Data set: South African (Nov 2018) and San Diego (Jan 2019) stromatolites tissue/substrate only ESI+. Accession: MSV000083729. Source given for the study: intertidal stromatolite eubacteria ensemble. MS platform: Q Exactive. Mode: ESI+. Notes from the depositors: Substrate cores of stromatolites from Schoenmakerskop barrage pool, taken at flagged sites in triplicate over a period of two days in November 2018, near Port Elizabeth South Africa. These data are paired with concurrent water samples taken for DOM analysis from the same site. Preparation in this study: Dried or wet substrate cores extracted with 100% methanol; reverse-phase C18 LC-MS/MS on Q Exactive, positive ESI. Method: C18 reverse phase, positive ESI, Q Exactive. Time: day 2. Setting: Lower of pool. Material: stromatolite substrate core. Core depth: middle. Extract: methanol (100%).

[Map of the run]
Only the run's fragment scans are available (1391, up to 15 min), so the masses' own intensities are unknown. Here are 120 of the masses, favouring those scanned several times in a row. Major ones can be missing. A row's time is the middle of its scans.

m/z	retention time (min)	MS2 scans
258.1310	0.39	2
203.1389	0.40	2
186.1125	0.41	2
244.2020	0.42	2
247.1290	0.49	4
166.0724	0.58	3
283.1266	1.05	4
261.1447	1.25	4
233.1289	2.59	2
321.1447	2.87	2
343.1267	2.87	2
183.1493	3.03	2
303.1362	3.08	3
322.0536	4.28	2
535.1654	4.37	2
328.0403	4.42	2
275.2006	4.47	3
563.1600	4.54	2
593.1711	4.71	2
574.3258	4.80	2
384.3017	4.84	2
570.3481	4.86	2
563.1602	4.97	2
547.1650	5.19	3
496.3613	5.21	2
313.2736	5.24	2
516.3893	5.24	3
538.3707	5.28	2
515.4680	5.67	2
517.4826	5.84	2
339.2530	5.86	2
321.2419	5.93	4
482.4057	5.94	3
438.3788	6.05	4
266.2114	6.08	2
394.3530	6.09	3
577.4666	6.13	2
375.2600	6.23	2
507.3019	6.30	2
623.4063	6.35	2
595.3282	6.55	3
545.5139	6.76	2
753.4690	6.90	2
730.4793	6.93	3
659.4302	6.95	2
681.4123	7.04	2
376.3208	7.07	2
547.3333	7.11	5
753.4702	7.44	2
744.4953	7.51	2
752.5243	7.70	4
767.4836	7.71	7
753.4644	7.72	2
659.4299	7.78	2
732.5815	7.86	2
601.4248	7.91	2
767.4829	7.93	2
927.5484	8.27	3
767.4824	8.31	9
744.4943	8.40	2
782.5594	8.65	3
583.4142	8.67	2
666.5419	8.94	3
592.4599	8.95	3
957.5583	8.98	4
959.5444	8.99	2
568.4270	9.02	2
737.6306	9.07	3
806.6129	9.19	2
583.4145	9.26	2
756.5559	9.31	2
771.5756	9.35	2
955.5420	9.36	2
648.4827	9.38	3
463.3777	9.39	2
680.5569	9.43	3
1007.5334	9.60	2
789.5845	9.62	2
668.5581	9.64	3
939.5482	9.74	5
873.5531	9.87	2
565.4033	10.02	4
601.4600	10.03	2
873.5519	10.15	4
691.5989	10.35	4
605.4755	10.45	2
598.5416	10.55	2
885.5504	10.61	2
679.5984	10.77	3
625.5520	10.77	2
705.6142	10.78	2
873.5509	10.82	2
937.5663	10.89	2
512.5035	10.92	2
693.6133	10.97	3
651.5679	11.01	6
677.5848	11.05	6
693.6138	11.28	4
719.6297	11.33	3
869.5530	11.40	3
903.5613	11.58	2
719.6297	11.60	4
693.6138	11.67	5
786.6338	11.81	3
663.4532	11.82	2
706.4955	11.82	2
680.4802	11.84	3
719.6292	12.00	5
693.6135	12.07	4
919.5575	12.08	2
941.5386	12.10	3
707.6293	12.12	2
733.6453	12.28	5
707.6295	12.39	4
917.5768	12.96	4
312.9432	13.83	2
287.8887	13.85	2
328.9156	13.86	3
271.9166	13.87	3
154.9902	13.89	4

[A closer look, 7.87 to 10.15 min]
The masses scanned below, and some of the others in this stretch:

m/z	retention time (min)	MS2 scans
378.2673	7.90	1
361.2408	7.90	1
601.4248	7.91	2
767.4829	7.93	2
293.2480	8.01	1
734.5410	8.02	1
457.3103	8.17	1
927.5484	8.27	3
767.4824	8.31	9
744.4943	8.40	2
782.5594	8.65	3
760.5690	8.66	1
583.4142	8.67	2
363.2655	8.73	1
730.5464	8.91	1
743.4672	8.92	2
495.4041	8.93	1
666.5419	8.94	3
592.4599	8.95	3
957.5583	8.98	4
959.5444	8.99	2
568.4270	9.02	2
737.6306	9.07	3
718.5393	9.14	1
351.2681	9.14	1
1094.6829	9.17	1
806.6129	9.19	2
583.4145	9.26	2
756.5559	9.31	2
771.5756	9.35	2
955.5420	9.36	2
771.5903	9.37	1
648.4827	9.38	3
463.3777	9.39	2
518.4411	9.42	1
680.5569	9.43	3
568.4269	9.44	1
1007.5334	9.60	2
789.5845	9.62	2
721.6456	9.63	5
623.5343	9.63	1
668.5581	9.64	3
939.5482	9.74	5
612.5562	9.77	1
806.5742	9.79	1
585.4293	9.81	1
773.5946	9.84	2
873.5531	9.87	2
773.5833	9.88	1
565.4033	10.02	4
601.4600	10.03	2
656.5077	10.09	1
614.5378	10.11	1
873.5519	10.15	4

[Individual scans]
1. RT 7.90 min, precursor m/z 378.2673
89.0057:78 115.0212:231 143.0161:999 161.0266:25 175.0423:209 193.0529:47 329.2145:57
Fragments: 143.0161 C6H7O2S+, 115.0212 C5H7OS+. Composition C19H40NO4S+; not identified further. Class: Carboxylic acids and derivatives.

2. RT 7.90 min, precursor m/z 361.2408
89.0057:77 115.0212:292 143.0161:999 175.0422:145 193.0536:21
Assigned product ions: 175.0422 C7H11O3S+, 143.0161 C6H7O2S+, 115.0212 C5H7OS+, 89.0057 C3H5OS+. Tentatively methyl 3-(3-dodecoxy-3-oxopropyl)sulfanylpropanoate, CCCCCCCCCCCCOC(=O)CCSCCC(=O)OC or a related isomer (C19H36O4S, [M+H]+).

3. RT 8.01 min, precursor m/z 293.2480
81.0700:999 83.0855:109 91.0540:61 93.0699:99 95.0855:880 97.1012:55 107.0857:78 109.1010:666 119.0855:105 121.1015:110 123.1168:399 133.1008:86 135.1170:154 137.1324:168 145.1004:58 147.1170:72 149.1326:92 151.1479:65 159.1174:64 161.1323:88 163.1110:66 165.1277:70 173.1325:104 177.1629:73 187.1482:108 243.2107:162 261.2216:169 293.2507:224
Assigned ions: 109.1010 C8H13+, 95.0855 C7H11+, 81.0700 C6H9+. C19H33O2+; most likely C19H32O2 as [M+H]+. No structure assigned.

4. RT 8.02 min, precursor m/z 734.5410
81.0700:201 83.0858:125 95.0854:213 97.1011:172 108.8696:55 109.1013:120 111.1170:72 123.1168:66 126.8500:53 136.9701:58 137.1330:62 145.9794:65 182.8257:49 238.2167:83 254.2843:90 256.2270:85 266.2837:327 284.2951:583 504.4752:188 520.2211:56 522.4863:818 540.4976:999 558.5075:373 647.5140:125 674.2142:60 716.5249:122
Fragment formulas: 558.5075 C33H68NO5+, 540.4976 C33H66NO4+, 522.4863 C33H64NO3+, 284.2951 C18H38NO+. C39H76NO11+; most likely C39H75NO11 as [M+H]+. No structure assigned.

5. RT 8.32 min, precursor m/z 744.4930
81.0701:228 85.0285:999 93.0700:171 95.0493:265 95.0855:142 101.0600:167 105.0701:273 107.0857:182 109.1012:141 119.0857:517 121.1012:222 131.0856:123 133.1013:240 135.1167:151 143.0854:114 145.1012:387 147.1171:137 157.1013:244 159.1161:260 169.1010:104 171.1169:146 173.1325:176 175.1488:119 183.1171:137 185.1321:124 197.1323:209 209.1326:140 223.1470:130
Peaks explained: 145.1012 C11H13+, 119.0857 C9H11+, 105.0701 C8H9+, 85.0285 C4H5O2+. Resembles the [M+NH4]+ spectrum of a known compound (CC(CC(O)C(O)C(C)(C)O)C1CCC2(C)C3CCC4C(C)(C(=O)OC5OC(CO)C(O)C(O)C5O)C(O)CC(O)C45CC35CCC12C, m/z 702.4423); the precursor differs by +C3H6. That gives C39H66O12 ([M+NH4]+). Treat the relationship as a lead only.

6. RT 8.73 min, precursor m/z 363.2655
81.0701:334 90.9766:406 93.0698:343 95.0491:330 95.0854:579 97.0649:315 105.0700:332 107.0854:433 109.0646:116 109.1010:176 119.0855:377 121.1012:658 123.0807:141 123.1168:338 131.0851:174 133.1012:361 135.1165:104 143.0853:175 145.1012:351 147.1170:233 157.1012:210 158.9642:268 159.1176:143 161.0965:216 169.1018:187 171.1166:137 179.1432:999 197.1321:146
Fragments with one fitting formula: 133.1012 C10H13+, 121.1012 C9H13+, 119.0855 C9H11+, 107.0854 C8H11+, 95.0854 C7H11+. Candidate ion formulas, none certain: C19H40O4P+, score 0.31; C21H35N2O3+, score 0.17. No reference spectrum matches.

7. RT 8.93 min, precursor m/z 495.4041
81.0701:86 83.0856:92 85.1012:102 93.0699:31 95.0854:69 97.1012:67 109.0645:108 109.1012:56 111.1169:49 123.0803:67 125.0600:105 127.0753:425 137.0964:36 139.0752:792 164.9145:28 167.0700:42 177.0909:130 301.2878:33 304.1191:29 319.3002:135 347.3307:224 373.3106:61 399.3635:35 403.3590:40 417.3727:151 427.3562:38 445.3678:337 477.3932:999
Composition C30H55O5+; not identified further.

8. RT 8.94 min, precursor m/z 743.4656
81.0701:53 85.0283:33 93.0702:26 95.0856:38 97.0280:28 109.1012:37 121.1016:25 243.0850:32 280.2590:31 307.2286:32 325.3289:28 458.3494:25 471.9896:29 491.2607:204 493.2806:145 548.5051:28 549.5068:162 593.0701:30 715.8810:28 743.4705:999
Fragments with one fitting formula: 109.1012 C8H13+, 95.0856 C7H11+, 93.0702 C7H9+, 85.0283 C4H5O2+, 81.0701 C6H9+. Formula: undetermined. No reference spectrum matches.

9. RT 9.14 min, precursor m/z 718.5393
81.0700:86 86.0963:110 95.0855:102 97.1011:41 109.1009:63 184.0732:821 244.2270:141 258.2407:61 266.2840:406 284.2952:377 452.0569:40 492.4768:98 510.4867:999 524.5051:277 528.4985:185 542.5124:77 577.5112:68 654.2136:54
Fragment formulas: 510.4867 C32H64NO3+, 184.0732 C5H15NO4P+. PC 31:1, C39H76NO8P, [M+H]+; phosphatidylcholine by its class-specific fragments.

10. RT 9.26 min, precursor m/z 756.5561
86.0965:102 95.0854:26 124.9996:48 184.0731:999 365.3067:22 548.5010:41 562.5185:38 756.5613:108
Peaks explained: 184.0731 C5H15NO4P+, 86.0965 C5H12N+. phosphatidylcholine; PC 34:3; C42H78NO8P; [M+H]+.

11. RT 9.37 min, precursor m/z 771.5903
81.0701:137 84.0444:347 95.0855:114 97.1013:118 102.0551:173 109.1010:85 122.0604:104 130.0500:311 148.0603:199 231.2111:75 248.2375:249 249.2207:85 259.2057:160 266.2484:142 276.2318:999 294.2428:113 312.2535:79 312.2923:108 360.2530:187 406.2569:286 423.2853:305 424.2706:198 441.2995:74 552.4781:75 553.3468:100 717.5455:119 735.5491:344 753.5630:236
Fragments with one fitting formula: 130.0500 C5H8NO3+, 102.0551 C4H8NO2+, 97.1013 C7H13+, 84.0444 C4H6NO+, 81.0701 C6H9+. Formula: undetermined. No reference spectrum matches.

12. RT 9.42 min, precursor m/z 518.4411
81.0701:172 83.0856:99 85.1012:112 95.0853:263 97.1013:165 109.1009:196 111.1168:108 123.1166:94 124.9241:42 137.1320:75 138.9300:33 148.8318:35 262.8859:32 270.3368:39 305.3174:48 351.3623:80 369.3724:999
Peaks explained: 369.3724 C24H49O2+, 109.1009 C8H13+, 97.1013 C7H13+, 95.0853 C7H11+, 85.1012 C6H13+, 81.0701 C6H9+. C29H60NO6+; most likely C29H56O6 as [M+NH4]+. No structure assigned.

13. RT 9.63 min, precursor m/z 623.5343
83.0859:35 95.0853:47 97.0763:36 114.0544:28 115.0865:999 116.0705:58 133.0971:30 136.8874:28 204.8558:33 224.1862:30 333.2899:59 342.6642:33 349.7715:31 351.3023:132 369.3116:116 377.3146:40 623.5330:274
Assigned product ions: 369.3116 C21H41N2O3+, 351.3023 C21H39N2O2+, 333.2899 C21H37N2O+, 116.0705 C5H10NO2+, 115.0865 C5H11N2O+, 95.0853 C7H11+. C37H71N2O5+; most likely C37H70N2O5 as [M+H]+. No structure assigned.

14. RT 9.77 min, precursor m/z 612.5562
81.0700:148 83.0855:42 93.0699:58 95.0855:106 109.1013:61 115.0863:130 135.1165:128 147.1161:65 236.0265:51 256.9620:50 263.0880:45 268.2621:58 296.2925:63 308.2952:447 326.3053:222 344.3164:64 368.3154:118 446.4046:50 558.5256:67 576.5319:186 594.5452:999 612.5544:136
Fragments: 594.5452 C37H72NO4+, 576.5319 C37H70NO3+, 326.3053 C20H40NO2+, 308.2952 C20H38NO+. [M+H]+ of Cer 37:1;O4, C37H73NO5.

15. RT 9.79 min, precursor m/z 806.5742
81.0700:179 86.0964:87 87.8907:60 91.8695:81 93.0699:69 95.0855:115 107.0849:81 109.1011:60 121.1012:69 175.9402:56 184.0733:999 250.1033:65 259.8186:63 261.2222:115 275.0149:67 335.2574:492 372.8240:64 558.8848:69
Fragment formulas: 335.2574 C21H35O3+, 184.0733 C5H15NO4P+. Level 3: PC 38:6 | C46H80NO8P | [M+H]+. Only the total of carbons and double bonds is known.

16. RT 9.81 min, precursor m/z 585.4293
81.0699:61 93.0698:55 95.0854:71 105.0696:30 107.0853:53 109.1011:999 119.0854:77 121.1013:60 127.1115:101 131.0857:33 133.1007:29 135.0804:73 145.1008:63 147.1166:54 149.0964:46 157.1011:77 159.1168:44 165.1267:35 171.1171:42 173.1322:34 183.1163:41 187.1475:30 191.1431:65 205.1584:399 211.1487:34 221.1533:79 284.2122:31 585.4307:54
Assigned product ions: 221.1533 C14H21O2+, 205.1584 C14H21O+, 157.1011 C12H13+, 127.1115 C8H15O+, 119.0854 C9H11+, 109.1011 C8H13+. Composition C40H57O3+; not identified further. Class: Prenol lipids.

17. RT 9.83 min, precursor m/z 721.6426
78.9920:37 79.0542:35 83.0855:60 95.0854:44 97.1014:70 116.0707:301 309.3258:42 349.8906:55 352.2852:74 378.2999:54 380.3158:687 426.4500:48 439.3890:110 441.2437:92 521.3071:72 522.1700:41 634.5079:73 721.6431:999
Fragments with one fitting formula: 116.0707 C5H10NO2+, 97.1014 C7H13+, 95.0854 C7H11+, 83.0855 C6H11+, 79.0542 C6H7+. Formula: undetermined. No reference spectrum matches.

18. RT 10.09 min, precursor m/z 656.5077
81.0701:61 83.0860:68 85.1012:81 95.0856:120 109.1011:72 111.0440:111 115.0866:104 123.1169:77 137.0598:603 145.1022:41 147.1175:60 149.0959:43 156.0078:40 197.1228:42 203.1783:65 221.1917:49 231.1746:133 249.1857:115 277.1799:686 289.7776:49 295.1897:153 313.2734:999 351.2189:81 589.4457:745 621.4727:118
Assigned product ions: 589.4457 C36H61O6+, 313.2734 C19H37O3+, 295.1897 C17H27O4+, 277.1799 C17H25O3+, 231.1746 C16H23O+, 137.0598 C8H9O2+. C37H70NO8+; most likely C37H66O8 as [M+NH4]+. No structure assigned.

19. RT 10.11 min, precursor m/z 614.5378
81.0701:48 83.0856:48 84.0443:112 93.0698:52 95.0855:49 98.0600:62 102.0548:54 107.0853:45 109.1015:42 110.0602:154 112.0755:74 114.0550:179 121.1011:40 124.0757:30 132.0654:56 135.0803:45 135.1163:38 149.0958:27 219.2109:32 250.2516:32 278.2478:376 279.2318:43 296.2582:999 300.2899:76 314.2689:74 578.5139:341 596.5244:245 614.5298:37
Assigned ions: 578.5139 C36H68NO4+, 296.2582 C18H34NO2+, 278.2478 C18H32NO+. Composition C36H72NO6+; not identified further.

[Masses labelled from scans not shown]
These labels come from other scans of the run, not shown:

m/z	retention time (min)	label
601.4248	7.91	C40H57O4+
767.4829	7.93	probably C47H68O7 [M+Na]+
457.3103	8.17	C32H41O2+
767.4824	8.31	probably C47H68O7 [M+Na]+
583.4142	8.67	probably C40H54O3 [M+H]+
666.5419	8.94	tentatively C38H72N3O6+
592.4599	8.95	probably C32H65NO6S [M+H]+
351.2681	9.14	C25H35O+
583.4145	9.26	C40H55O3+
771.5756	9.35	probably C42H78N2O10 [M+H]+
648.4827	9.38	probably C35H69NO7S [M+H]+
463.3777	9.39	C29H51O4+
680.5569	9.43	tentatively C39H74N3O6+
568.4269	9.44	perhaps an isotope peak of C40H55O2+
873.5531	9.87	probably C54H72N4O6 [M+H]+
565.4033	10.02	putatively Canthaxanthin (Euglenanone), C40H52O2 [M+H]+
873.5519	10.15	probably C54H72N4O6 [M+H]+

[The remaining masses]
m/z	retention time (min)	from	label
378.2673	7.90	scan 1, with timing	probably [M+NH4]+ of the molecule that gives 361.2408 (C19H36O4S), usually a lab contaminant
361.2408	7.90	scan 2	tentatively methyl 3-(3-dodecoxy-3-oxopropyl)sulfanylpropanoate or an isomer, C19H36O4S [M+H]+, usually a lab contaminant
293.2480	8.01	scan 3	probably C19H32O2 [M+H]+
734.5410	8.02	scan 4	probably C39H75NO11 [M+H]+
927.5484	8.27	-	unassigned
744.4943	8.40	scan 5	probably C39H66O12 [M+NH4]+
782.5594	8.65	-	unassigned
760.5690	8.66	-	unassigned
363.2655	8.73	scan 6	unassigned
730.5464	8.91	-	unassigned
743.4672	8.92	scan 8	unassigned
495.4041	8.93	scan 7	C30H55O5+
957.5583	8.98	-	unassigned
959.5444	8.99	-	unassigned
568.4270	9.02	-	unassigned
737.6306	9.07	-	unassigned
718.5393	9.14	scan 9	PC 31:1, C39H76NO8P [M+H]+
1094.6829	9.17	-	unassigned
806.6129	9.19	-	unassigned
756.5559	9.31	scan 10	PC 34:3, C42H78NO8P [M+H]+
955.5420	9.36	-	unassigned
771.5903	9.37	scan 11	unassigned
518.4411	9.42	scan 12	probably C29H56O6 [M+NH4]+
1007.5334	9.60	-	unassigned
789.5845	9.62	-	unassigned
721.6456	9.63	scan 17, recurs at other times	unassigned (perhaps background, or a peak's tail)
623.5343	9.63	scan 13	probably C37H70N2O5 [M+H]+
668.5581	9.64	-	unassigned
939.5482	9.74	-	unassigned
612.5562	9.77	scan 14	Cer 37:1;O4, C37H73NO5 [M+H]+
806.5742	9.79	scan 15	PC 38:6, C46H80NO8P [M+H]+
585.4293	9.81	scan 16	C40H57O3+
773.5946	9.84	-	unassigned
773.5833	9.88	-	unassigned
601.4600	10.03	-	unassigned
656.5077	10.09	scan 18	probably C37H66O8 [M+NH4]+
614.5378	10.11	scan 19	C36H72NO6+

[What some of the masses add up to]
- At 7.90 min, 2 masses probably come from one molecule, tentatively methyl 3-(3-dodecoxy-3-oxopropyl)sulfanylpropanoate or an isomer (C19H36O4S), usually a lab contaminant: 361.2408 [M+H]+ and 378.2673 [M+NH4]+.